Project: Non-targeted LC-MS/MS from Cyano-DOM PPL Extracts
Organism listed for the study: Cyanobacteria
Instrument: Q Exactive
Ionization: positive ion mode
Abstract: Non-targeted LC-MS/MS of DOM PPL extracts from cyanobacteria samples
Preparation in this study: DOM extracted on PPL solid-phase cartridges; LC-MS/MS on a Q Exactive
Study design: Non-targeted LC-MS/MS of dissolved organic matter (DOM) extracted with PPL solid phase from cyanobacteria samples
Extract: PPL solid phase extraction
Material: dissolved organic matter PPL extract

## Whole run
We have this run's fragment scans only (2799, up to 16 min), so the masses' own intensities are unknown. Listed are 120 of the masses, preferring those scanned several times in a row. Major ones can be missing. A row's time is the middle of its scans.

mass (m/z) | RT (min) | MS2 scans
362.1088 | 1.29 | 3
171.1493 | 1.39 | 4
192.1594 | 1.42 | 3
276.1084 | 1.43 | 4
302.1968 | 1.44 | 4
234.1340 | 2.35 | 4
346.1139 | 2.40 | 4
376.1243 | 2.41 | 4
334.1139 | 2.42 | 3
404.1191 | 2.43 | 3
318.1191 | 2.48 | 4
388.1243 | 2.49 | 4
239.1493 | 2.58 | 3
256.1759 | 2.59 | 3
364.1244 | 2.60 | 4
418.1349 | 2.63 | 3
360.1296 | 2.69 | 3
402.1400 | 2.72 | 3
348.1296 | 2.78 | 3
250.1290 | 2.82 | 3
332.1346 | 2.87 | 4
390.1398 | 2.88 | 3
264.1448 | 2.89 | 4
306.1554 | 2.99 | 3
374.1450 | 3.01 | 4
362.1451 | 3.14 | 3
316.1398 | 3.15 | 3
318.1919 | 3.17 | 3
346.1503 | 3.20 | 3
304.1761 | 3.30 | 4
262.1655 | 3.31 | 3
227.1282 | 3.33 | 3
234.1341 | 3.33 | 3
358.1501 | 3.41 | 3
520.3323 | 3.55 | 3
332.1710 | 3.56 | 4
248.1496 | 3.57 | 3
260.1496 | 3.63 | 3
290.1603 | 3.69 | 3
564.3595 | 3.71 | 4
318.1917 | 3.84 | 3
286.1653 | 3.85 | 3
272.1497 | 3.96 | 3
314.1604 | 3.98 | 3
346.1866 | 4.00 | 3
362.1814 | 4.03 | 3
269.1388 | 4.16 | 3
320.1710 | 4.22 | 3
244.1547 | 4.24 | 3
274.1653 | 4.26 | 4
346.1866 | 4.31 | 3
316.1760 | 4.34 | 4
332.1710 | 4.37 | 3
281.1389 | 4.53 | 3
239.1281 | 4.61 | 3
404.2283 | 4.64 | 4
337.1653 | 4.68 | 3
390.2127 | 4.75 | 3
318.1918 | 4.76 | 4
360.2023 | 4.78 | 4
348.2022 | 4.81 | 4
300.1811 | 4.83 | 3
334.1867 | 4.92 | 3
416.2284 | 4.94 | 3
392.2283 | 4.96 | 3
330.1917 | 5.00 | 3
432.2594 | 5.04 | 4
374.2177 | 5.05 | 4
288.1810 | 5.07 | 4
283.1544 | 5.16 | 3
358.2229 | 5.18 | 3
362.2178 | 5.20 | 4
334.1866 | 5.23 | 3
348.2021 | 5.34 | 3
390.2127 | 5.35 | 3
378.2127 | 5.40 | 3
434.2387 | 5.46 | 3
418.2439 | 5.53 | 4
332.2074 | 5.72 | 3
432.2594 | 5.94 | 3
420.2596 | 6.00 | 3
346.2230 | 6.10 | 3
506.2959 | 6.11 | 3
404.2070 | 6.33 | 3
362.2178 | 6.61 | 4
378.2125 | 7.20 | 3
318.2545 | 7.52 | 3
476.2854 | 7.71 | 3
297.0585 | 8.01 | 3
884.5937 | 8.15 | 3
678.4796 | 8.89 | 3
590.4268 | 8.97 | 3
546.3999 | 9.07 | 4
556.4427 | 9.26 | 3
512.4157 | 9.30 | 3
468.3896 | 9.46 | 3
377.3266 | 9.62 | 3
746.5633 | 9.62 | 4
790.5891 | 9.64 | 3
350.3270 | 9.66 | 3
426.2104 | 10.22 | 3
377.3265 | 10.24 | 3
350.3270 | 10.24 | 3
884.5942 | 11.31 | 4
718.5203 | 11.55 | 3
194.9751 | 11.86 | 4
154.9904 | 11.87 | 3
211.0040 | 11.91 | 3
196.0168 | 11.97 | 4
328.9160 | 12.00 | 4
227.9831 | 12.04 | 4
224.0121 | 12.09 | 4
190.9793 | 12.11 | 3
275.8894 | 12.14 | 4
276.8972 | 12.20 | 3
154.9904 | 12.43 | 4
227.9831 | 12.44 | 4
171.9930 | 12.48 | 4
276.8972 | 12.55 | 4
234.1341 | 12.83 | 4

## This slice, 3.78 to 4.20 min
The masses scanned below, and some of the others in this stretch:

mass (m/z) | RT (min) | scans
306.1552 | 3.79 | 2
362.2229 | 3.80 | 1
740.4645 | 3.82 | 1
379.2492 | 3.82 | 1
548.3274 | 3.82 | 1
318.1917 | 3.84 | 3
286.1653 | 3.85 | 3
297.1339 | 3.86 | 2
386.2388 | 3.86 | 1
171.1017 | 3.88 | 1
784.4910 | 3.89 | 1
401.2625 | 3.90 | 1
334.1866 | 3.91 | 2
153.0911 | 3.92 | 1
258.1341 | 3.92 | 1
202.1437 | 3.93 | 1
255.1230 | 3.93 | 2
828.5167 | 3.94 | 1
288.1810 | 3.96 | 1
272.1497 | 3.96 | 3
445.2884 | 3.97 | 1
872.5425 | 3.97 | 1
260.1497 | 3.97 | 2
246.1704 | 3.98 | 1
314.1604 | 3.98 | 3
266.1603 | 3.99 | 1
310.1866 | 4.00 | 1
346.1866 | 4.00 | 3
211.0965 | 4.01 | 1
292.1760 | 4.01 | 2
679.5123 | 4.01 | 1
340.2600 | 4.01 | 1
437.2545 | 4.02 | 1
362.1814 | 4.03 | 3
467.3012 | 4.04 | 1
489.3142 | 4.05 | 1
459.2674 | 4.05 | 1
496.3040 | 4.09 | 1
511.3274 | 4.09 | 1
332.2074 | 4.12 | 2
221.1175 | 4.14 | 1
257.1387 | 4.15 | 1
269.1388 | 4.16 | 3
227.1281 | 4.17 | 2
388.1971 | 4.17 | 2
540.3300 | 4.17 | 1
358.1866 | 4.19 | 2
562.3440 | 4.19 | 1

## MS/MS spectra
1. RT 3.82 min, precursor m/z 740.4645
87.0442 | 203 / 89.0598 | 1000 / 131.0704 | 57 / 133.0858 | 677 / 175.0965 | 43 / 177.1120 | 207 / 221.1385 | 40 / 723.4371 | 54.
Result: Likely HO-PEG16-OH, OCCOCCOCCOCCOCCOCCOCCOCCOCCOCCOCCOCCOCCOCCOCCOCCO (C32H66O17, [M+NH4]+).
Peak assignments: 87.0442 C4H7O2+; 89.0598 C4H9O2+ (piece *CCOCCO); 131.0704 C6H11O3+; 133.0858 C6H13O3+ (piece *CCOCCOCCO); 175.0965 C8H15O4+; 177.1120 C8H17O4+ (piece *CCOCCOCCOCCO); 723.4371 C32H67O17+
Ranked candidates for C32H66O17 [M+NH4]+: HO-PEG16-OH, OCCOCCOCCOCCOCCOCCOCCOCCOCCOCCOCCOCCOCCOCCOCCOCCO, p=0.83; other, p=0.17

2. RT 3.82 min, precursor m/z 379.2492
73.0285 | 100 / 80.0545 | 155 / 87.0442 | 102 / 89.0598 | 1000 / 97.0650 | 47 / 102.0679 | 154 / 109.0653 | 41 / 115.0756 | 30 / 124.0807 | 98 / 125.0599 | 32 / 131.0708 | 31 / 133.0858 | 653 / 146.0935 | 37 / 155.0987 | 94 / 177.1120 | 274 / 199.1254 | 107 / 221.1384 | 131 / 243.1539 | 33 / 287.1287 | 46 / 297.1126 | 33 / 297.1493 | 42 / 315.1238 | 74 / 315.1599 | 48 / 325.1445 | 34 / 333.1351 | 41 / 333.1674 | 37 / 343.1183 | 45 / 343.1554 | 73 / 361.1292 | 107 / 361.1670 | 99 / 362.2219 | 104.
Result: Tentative composition C22H35O5+.
Peak assignments: 73.0285 C3H5O2+; 87.0442 C4H7O2+; 97.0650 C6H9O+; 109.0653 C7H9O+

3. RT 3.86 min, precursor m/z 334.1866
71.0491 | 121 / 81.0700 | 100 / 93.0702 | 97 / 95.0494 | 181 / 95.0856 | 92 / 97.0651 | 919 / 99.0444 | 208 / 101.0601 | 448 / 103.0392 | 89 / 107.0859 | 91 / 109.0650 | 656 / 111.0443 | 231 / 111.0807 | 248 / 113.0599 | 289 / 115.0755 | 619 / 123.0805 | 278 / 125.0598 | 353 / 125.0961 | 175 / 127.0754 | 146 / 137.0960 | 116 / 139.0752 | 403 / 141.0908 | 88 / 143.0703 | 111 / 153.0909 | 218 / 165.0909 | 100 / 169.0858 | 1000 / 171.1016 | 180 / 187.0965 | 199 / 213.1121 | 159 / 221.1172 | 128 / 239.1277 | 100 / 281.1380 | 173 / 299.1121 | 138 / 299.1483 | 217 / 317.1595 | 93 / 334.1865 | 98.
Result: Ion C15H28NO7+, likely [M+NH4]+ of C15H24O7; structure open. This scan alone may not settle the call.
Peak assignments: 71.0491 C4H7O+; 81.0700 C6H9+; 93.0702 C7H9+; 95.0494 C6H7O+; 95.0856 C7H11+; 97.0651 C6H9O+; 99.0444 C5H7O2+; 101.0601 C5H9O2+; 103.0392 C4H7O3+; 107.0859 C8H11+; 109.0650 C7H9O+; 111.0443 C6H7O2+; 111.0807 C7H11O+; 113.0599 C6H9O2+; 115.0755 C6H11O2+; 123.0805 C8H11O+; 125.0598 C7H9O2+; 125.0961 C8H13O+; 127.0754 C7H11O2+; 137.0960 C9H13O+; 139.0752 C8H11O2+; 141.0908 C8H13O2+; 143.0703 C7H11O3+; 153.0909 C9H13O2+; 165.0909 C10H13O2+; 169.0858 C9H13O3+; 171.1016 C9H15O3+; 187.0965 C9H15O4+; 213.1121 C11H17O4+; 221.1172 C13H17O3+; 239.1277 C13H19O4+; 281.1380 C15H21O5+; 299.1483 C15H23O6+; 317.1595 C15H25O7+; 334.1865 C15H28NO7+ (precursor)

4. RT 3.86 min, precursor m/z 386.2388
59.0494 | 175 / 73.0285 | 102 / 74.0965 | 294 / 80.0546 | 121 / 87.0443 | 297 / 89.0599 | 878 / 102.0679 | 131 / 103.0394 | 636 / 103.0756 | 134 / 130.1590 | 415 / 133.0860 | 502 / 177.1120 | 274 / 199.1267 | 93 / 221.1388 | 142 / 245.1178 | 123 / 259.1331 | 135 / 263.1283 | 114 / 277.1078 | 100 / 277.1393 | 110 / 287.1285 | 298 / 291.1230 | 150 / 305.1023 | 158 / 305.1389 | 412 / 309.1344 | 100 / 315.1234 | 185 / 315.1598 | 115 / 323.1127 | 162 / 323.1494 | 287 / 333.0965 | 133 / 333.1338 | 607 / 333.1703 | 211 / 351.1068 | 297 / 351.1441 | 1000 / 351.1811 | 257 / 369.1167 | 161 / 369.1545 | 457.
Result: Tentative composition C16H36NO9+. Much of the strong signal is not assigned to this ion.

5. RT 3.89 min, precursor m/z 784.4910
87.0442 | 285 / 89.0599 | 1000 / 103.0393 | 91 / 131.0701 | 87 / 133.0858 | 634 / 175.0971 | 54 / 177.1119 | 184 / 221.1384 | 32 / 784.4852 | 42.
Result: Likely HO-PEG17-OH, OCCOCCOCCOCCOCCOCCOCCOCCOCCOCCOCCOCCOCCOCCOCCOCCOCCO (C34H70O18, [M+NH4]+).
Peak assignments: 87.0442 C4H7O2+; 89.0599 C4H9O2+ (piece *CCOCCO); 103.0393 C4H7O3+; 131.0701 C6H11O3+; 133.0858 C6H13O3+ (piece *CCOCCOCCO); 175.0971 C8H15O4+; 177.1119 C8H17O4+ (piece *CCOCCOCCOCCO); 784.4852 C34H74NO18+ (precursor)
Ranked candidates for C34H70O18 [M+NH4]+: HO-PEG17-OH, OCCOCCOCCOCCOCCOCCOCCOCCOCCOCCOCCOCCOCCOCCOCCOCCOCCO, p=0.87; other, p=0.13

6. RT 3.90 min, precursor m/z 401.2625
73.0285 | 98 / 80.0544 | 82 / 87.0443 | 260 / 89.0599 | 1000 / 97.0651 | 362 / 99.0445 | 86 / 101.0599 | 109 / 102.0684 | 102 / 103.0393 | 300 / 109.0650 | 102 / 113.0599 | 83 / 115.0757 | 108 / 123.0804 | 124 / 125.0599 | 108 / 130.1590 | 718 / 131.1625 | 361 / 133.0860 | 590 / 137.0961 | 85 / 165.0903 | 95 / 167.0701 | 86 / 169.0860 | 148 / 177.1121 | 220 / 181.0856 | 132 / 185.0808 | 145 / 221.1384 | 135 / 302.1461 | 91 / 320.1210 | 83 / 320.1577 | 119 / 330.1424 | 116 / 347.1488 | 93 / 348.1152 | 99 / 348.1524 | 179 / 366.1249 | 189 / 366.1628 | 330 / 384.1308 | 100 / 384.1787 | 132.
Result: Small ions: 130.1590 C8H20N+, 103.0393 C4H7O3+, 99.0445 C5H7O2+, 97.0651 C6H9O+, 89.0599 C4H9O2+, 87.0443 C4H7O2+, 73.0285 C3H5O2+. Possible markers: 89.0599 (polyethylene glycol unit). No confident formula. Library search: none.

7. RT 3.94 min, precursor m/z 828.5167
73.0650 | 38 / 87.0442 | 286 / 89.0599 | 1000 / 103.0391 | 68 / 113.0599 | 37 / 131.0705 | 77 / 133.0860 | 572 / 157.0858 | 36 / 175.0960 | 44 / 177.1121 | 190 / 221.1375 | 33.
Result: [M+NH4]+ of C36H74O19; best candidate, uncertain: OCCOCCOCCOCCOCCOCCOCCOCCOCCOCCOCCOCCOCCOCCOCCOCCOCCOCCO. Likely class: Organooxygen compounds.
Peak assignments: 87.0442 C4H7O2+; 89.0599 C4H9O2+; 103.0391 C4H7O3+; 131.0705 C6H11O3+; 133.0860 C6H13O3+; 175.0960 C8H15O4+; 177.1121 C8H17O4+
Ranked candidates for C36H74O19 [M+NH4]+: OCCOCCOCCOCCOCCOCCOCCOCCOCCOCCOCCOCCOCCOCCOCCOCCOCCOCCO, p=0.69; other, p=0.31

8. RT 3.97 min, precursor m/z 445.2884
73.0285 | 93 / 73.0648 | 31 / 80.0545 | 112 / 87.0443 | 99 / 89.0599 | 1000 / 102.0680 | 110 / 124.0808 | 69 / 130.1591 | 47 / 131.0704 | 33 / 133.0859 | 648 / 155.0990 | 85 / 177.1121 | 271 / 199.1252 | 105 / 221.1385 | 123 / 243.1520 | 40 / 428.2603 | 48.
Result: Small ions: 89.0599 C4H9O2+, 87.0443 C4H7O2+, 73.0285 C3H5O2+. Possible markers: 89.0599 (polyethylene glycol unit). No confident formula. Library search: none.

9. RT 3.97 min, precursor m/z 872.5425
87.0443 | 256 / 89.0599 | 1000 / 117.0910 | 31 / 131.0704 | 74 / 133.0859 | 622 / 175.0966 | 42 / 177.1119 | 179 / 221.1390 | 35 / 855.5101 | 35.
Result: Likely OCCOCCOCCOCCOCCOCCOCCOCCOCCOCCOCCOCCOCCOCCOCCOCCOCCOCCOCCO (C38H78O20, [M+NH4]+).
Peak assignments: 87.0443 C4H7O2+; 89.0599 C4H9O2+ (piece *CCOCCO); 131.0704 C6H11O3+; 133.0859 C6H13O3+ (piece *CCOCCOCCO); 175.0966 C8H15O4+; 177.1119 C8H17O4+ (piece *CCOCCOCCOCCO)
Ranked candidates for C38H78O20 [M+NH4]+: OCCOCCOCCOCCOCCOCCOCCOCCOCCOCCOCCOCCOCCOCCOCCOCCOCCOCCOCCO, p=0.73; other, p=0.27

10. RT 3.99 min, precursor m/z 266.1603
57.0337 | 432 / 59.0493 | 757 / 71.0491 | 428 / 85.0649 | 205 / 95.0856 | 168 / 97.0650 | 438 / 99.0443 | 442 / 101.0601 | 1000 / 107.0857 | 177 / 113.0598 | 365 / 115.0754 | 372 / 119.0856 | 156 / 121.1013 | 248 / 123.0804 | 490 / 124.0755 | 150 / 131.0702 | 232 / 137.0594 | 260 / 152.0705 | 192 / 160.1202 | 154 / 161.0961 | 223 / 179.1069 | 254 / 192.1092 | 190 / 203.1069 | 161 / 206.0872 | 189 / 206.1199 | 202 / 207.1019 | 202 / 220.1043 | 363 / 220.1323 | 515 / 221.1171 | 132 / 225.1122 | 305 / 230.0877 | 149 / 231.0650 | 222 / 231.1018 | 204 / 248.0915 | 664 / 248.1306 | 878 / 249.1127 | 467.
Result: Tentative composition C11H24NO6+.
Peak assignments: 57.0337 C3H5O+; 59.0493 C3H7O+; 71.0491 C4H7O+; 85.0649 C5H9O+; 95.0856 C7H11+; 97.0650 C6H9O+; 99.0443 C5H7O2+; 101.0601 C5H9O2+; 107.0857 C8H11+; 113.0598 C6H9O2+; 115.0754 C6H11O2+; 119.0856 C9H11+; 121.1013 C9H13+; 123.0804 C8H11O+; 124.0755 C7H10NO+; 131.0702 C6H11O3+; 137.0594 C8H9O2+; 152.0705 C8H10NO2+

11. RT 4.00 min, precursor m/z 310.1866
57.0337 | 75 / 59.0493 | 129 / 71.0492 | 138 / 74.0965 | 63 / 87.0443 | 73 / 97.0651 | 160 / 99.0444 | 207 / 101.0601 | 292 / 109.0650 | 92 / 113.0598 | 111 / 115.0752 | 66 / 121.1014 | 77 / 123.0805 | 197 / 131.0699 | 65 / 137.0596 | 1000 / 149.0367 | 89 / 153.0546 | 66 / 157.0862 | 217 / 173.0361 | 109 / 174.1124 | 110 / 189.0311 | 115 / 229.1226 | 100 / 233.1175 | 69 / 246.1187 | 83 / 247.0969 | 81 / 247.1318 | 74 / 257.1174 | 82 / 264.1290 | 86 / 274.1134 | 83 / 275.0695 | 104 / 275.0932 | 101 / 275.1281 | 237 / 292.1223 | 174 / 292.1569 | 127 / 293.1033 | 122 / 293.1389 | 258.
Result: Ion C13H28NO7+, likely [M+NH4]+ of C13H24O7; structure open. This scan alone may not settle the call.
Peak assignments: 57.0337 C3H5O+; 59.0493 C3H7O+; 71.0492 C4H7O+; 87.0443 C4H7O2+; 97.0651 C6H9O+; 99.0444 C5H7O2+; 101.0601 C5H9O2+; 109.0650 C7H9O+; 113.0598 C6H9O2+; 115.0752 C6H11O2+; 121.1014 C9H13+; 123.0805 C8H11O+; 131.0699 C6H11O3+; 137.0596 C8H9O2+; 153.0546 C8H9O3+; 157.0862 C8H13O3+; 174.1124 C8H16NO3+

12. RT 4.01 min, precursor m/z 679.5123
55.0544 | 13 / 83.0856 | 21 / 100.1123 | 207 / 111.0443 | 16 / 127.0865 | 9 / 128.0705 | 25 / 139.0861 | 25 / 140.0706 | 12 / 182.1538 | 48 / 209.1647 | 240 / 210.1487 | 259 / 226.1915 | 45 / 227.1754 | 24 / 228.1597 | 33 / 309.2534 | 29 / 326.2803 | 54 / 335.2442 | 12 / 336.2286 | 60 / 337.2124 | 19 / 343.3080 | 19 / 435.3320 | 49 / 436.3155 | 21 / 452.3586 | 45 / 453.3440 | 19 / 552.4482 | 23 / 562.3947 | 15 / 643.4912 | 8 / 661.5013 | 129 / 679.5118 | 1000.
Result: [M+H]+ of C36H66N6O6; a weak lead is O=C1CCCCC(=O)NCCCCCCNC(=O)CCCCC(=O)NCCCCCCNC(=O)CCCCC(=O)NCCCCCCN1 or something close to it.
Peak assignments: 55.0544 C4H7+; 83.0856 C6H11+; 100.1123 C6H14N+; 111.0443 C6H7O2+; 128.0705 C6H10NO2+; 139.0861 C7H11N2O+; 140.0706 C7H10NO2+; 182.1538 C11H20NO+; 209.1647 C12H21N2O+; 210.1487 C12H20NO2+; 226.1915 C12H24N3O+; 227.1754 C12H23N2O2+; 228.1597 C12H22NO3+; 309.2534 C18H33N2O2+; 326.2803 C18H36N3O2+; 336.2286 C18H30N3O3+; 343.3080 C18H39N4O2+; 452.3586 C24H46N5O3+; 453.3440 C24H45N4O4+; 552.4482 C30H58N5O4+; 562.3947 C30H52N5O5+; 661.5013 C36H65N6O5+; 679.5118 C36H67N6O6+ (precursor)
Ranked candidates for C36H66N6O6 [M+H]+: O=C1CCCCC(=O)NCCCCCCNC(=O)CCCCC(=O)NCCCCCCNC(=O)CCCCC(=O)NCCCCCCN1, p=0.35; other, p=0.65

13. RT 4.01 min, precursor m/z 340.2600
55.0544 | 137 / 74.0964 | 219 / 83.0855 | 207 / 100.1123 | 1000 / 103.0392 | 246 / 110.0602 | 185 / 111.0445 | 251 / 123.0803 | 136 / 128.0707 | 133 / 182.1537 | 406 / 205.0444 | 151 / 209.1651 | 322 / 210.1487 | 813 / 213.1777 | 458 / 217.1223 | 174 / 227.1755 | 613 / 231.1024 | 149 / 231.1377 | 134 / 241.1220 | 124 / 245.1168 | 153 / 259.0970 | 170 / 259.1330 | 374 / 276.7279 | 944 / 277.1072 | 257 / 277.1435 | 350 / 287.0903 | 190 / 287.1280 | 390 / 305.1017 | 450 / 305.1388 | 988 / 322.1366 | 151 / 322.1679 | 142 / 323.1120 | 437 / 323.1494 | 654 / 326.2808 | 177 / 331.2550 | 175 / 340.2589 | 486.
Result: Small ions: 111.0445 C6H7O2+, 103.0392 C4H7O3+, 100.1123 C6H14N+, 83.0855 C6H11+, 74.0964 C4H12N+, 55.0544 C4H7+. No confident formula. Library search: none.

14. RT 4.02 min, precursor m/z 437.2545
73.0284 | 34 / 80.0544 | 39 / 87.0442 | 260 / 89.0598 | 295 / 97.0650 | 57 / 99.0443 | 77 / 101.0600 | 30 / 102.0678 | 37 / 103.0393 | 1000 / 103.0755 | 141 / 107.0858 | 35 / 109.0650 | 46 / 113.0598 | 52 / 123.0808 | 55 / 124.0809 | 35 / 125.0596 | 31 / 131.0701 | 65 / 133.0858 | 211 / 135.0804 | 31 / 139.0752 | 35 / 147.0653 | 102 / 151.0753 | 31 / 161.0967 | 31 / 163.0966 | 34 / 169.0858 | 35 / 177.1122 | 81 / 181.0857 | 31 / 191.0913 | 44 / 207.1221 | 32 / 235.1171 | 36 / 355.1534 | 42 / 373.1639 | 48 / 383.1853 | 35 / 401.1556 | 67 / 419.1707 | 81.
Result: Small ions: 123.0808 C8H11O+, 103.0393 C4H7O3+, 89.0598 C4H9O2+, 87.0442 C4H7O2+. Possible markers: 89.0598 (polyethylene glycol unit). Candidate ion formulas, none certain: C24H37O7+, score 0.38. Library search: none.

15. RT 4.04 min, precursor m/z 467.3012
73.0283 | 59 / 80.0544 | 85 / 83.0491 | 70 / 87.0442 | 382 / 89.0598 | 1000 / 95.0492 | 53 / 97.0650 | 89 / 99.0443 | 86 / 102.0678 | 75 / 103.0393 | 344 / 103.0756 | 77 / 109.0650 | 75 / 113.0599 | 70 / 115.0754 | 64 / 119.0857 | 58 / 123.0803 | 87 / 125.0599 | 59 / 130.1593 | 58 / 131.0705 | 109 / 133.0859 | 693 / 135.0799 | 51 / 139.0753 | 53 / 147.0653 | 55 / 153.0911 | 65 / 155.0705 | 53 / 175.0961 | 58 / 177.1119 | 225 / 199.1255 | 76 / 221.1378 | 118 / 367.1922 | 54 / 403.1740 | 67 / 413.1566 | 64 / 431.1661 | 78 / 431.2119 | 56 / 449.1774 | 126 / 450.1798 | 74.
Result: Small ions: 130.1593 C8H20N+, 119.0857 C9H11+, 103.0393 C4H7O3+, 89.0598 C4H9O2+, 87.0442 C4H7O2+, 73.0283 C3H5O2+. Possible markers: 89.0598 (polyethylene glycol unit). Candidate ion formulas, none certain: C26H43O7+, score 0.40. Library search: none.

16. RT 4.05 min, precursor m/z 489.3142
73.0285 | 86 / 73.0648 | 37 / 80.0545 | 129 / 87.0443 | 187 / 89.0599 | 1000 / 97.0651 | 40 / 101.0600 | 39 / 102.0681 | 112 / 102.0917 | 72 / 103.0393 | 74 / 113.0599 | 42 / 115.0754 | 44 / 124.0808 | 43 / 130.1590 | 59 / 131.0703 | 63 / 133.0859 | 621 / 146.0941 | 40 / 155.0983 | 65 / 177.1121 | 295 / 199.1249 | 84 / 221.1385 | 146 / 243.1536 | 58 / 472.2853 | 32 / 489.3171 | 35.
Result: Small ions: 130.1590 C8H20N+, 103.0393 C4H7O3+, 102.0917 C5H12NO+, 89.0599 C4H9O2+, 87.0443 C4H7O2+, 73.0285 C3H5O2+. Possible markers: 89.0599 (polyethylene glycol unit). No confident formula. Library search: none.

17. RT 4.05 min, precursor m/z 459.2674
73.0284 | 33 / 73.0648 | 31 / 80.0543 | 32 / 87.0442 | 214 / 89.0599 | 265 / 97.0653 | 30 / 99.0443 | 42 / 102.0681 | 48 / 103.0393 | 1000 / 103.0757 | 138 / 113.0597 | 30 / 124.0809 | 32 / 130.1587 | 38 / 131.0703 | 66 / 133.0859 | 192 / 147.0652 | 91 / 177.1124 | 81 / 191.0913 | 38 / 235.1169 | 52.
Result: Small ions: 103.0757 C5H11O2+, 103.0393 C4H7O3+, 89.0599 C4H9O2+, 87.0442 C4H7O2+. Possible markers: 89.0599 (polyethylene glycol unit). No confident formula. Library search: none.

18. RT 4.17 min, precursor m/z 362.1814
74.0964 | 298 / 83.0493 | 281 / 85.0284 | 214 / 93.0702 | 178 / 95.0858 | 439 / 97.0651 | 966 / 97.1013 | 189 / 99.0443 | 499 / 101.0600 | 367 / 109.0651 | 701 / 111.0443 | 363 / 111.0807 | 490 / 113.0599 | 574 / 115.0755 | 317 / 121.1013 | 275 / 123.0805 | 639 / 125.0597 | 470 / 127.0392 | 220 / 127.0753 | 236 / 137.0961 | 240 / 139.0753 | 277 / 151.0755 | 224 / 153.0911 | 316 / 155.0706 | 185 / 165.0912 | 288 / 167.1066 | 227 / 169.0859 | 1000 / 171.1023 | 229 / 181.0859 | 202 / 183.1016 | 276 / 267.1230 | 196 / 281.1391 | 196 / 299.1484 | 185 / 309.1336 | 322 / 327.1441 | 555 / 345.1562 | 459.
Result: The ion is C16H28NO8+.
Peak assignments: 83.0493 C5H7O+; 85.0284 C4H5O2+; 93.0702 C7H9+; 95.0858 C7H11+; 97.0651 C6H9O+; 97.1013 C7H13+; 99.0443 C5H7O2+; 101.0600 C5H9O2+; 109.0651 C7H9O+; 111.0443 C6H7O2+; 111.0807 C7H11O+; 113.0599 C6H9O2+; 115.0755 C6H11O2+; 121.1013 C9H13+; 123.0805 C8H11O+; 125.0597 C7H9O2+; 127.0392 C6H7O3+; 127.0753 C7H11O2+; 137.0961 C9H13O+; 139.0753 C8H11O2+; 151.0755 C9H11O2+; 153.0911 C9H13O2+; 155.0706 C8H11O3+; 165.0912 C10H13O2+; 167.1066 C10H15O2+; 169.0859 C9H13O3+; 171.1023 C9H15O3+; 181.0859 C10H13O3+; 183.1016 C10H15O3+; 267.1230 C14H19O5+; 281.1391 C15H21O5+; 299.1484 C15H23O6+; 309.1336 C16H21O6+; 327.1441 C16H23O7+; 345.1562 C16H25O8+

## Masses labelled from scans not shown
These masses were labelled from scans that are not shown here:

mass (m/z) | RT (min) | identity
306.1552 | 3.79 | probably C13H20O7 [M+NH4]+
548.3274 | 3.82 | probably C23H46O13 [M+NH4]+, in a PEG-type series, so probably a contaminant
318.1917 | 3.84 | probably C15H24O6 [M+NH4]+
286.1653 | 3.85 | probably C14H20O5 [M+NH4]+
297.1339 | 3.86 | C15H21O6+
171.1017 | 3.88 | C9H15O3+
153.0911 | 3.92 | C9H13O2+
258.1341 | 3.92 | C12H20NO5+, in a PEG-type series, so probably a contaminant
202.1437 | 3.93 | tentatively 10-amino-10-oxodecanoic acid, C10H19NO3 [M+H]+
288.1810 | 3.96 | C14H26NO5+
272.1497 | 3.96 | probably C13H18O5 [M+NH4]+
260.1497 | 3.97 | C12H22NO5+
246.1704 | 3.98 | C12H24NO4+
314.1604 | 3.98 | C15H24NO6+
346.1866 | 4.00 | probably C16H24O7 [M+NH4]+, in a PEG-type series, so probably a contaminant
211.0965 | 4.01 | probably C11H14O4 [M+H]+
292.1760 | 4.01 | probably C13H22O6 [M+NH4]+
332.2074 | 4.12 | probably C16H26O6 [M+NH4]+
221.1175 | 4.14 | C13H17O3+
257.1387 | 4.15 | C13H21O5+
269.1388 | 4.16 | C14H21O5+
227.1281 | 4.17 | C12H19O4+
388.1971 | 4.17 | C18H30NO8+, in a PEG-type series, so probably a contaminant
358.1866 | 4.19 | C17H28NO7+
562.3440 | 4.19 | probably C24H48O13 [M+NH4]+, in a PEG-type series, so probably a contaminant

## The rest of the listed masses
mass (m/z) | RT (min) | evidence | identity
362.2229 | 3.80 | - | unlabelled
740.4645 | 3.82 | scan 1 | likely HO-PEG16-OH, C32H66O17 [M+NH4]+, usually a lab contaminant
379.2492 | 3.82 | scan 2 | tentatively C22H35O5+, in a PEG-type series, so probably a contaminant
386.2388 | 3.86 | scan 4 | tentatively C16H36NO9+ (the spectrum may be mixed)
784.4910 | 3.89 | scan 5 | likely HO-PEG17-OH, C34H70O18 [M+NH4]+, usually a lab contaminant
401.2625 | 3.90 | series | probably a PEG-type polymer or detergent, in a series with steps of C2H4O
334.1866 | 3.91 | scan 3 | probably C15H24O7 [M+NH4]+
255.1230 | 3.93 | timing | probably [M+H]+ of the molecule that gives 272.1497 (C13H18O5)
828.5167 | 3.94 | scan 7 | tentatively OCCOCCOCCOCCOCCOCCOCCOCCOCCOCCOCCOCCOCCOCCOCCOCCOCCOCCO, C36H74O19 [M+NH4]+, usually a lab contaminant
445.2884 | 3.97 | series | probably a PEG-type polymer or detergent, in a series with steps of C2H4O
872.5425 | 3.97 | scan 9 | likely OCCOCCOCCOCCOCCOCCOCCOCCOCCOCCOCCOCCOCCOCCOCCOCCOCCOCCOCCO, C38H78O20 [M+NH4]+, usually a lab contaminant
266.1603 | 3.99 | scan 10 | tentatively C11H24NO6+
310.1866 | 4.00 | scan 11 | probably C13H24O7 [M+NH4]+
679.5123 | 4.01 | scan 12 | tentatively O=C1CCCCC(=O)NCCCCCCNC(=O)CCCCC(=O)NCCCCCCNC(=O)CCCCC(=O)NCCCCCCN1 or an isomer, C36H66N6O6 [M+H]+, usually a lab contaminant
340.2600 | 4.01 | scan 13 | unlabelled
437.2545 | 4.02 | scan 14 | unlabelled
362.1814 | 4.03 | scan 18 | C16H28NO8+
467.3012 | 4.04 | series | probably a PEG-type polymer or detergent, in a series with steps of C2H4O
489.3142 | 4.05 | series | probably a PEG-type polymer or detergent, in a series with steps of C2H4O
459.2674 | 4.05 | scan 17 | unlabelled
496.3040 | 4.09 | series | probably a PEG-type polymer or detergent, in a series with steps of C2H4O
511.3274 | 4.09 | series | probably a PEG-type polymer or detergent, in a series with steps of C2H4O
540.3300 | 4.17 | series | probably a PEG-type polymer or detergent, in a series with steps of C2H4O

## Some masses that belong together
- At 3.96 min, 2 masses probably come from one molecule, C13H18O5: 272.1497 [M+NH4]+ and 255.1230 [M+H]+.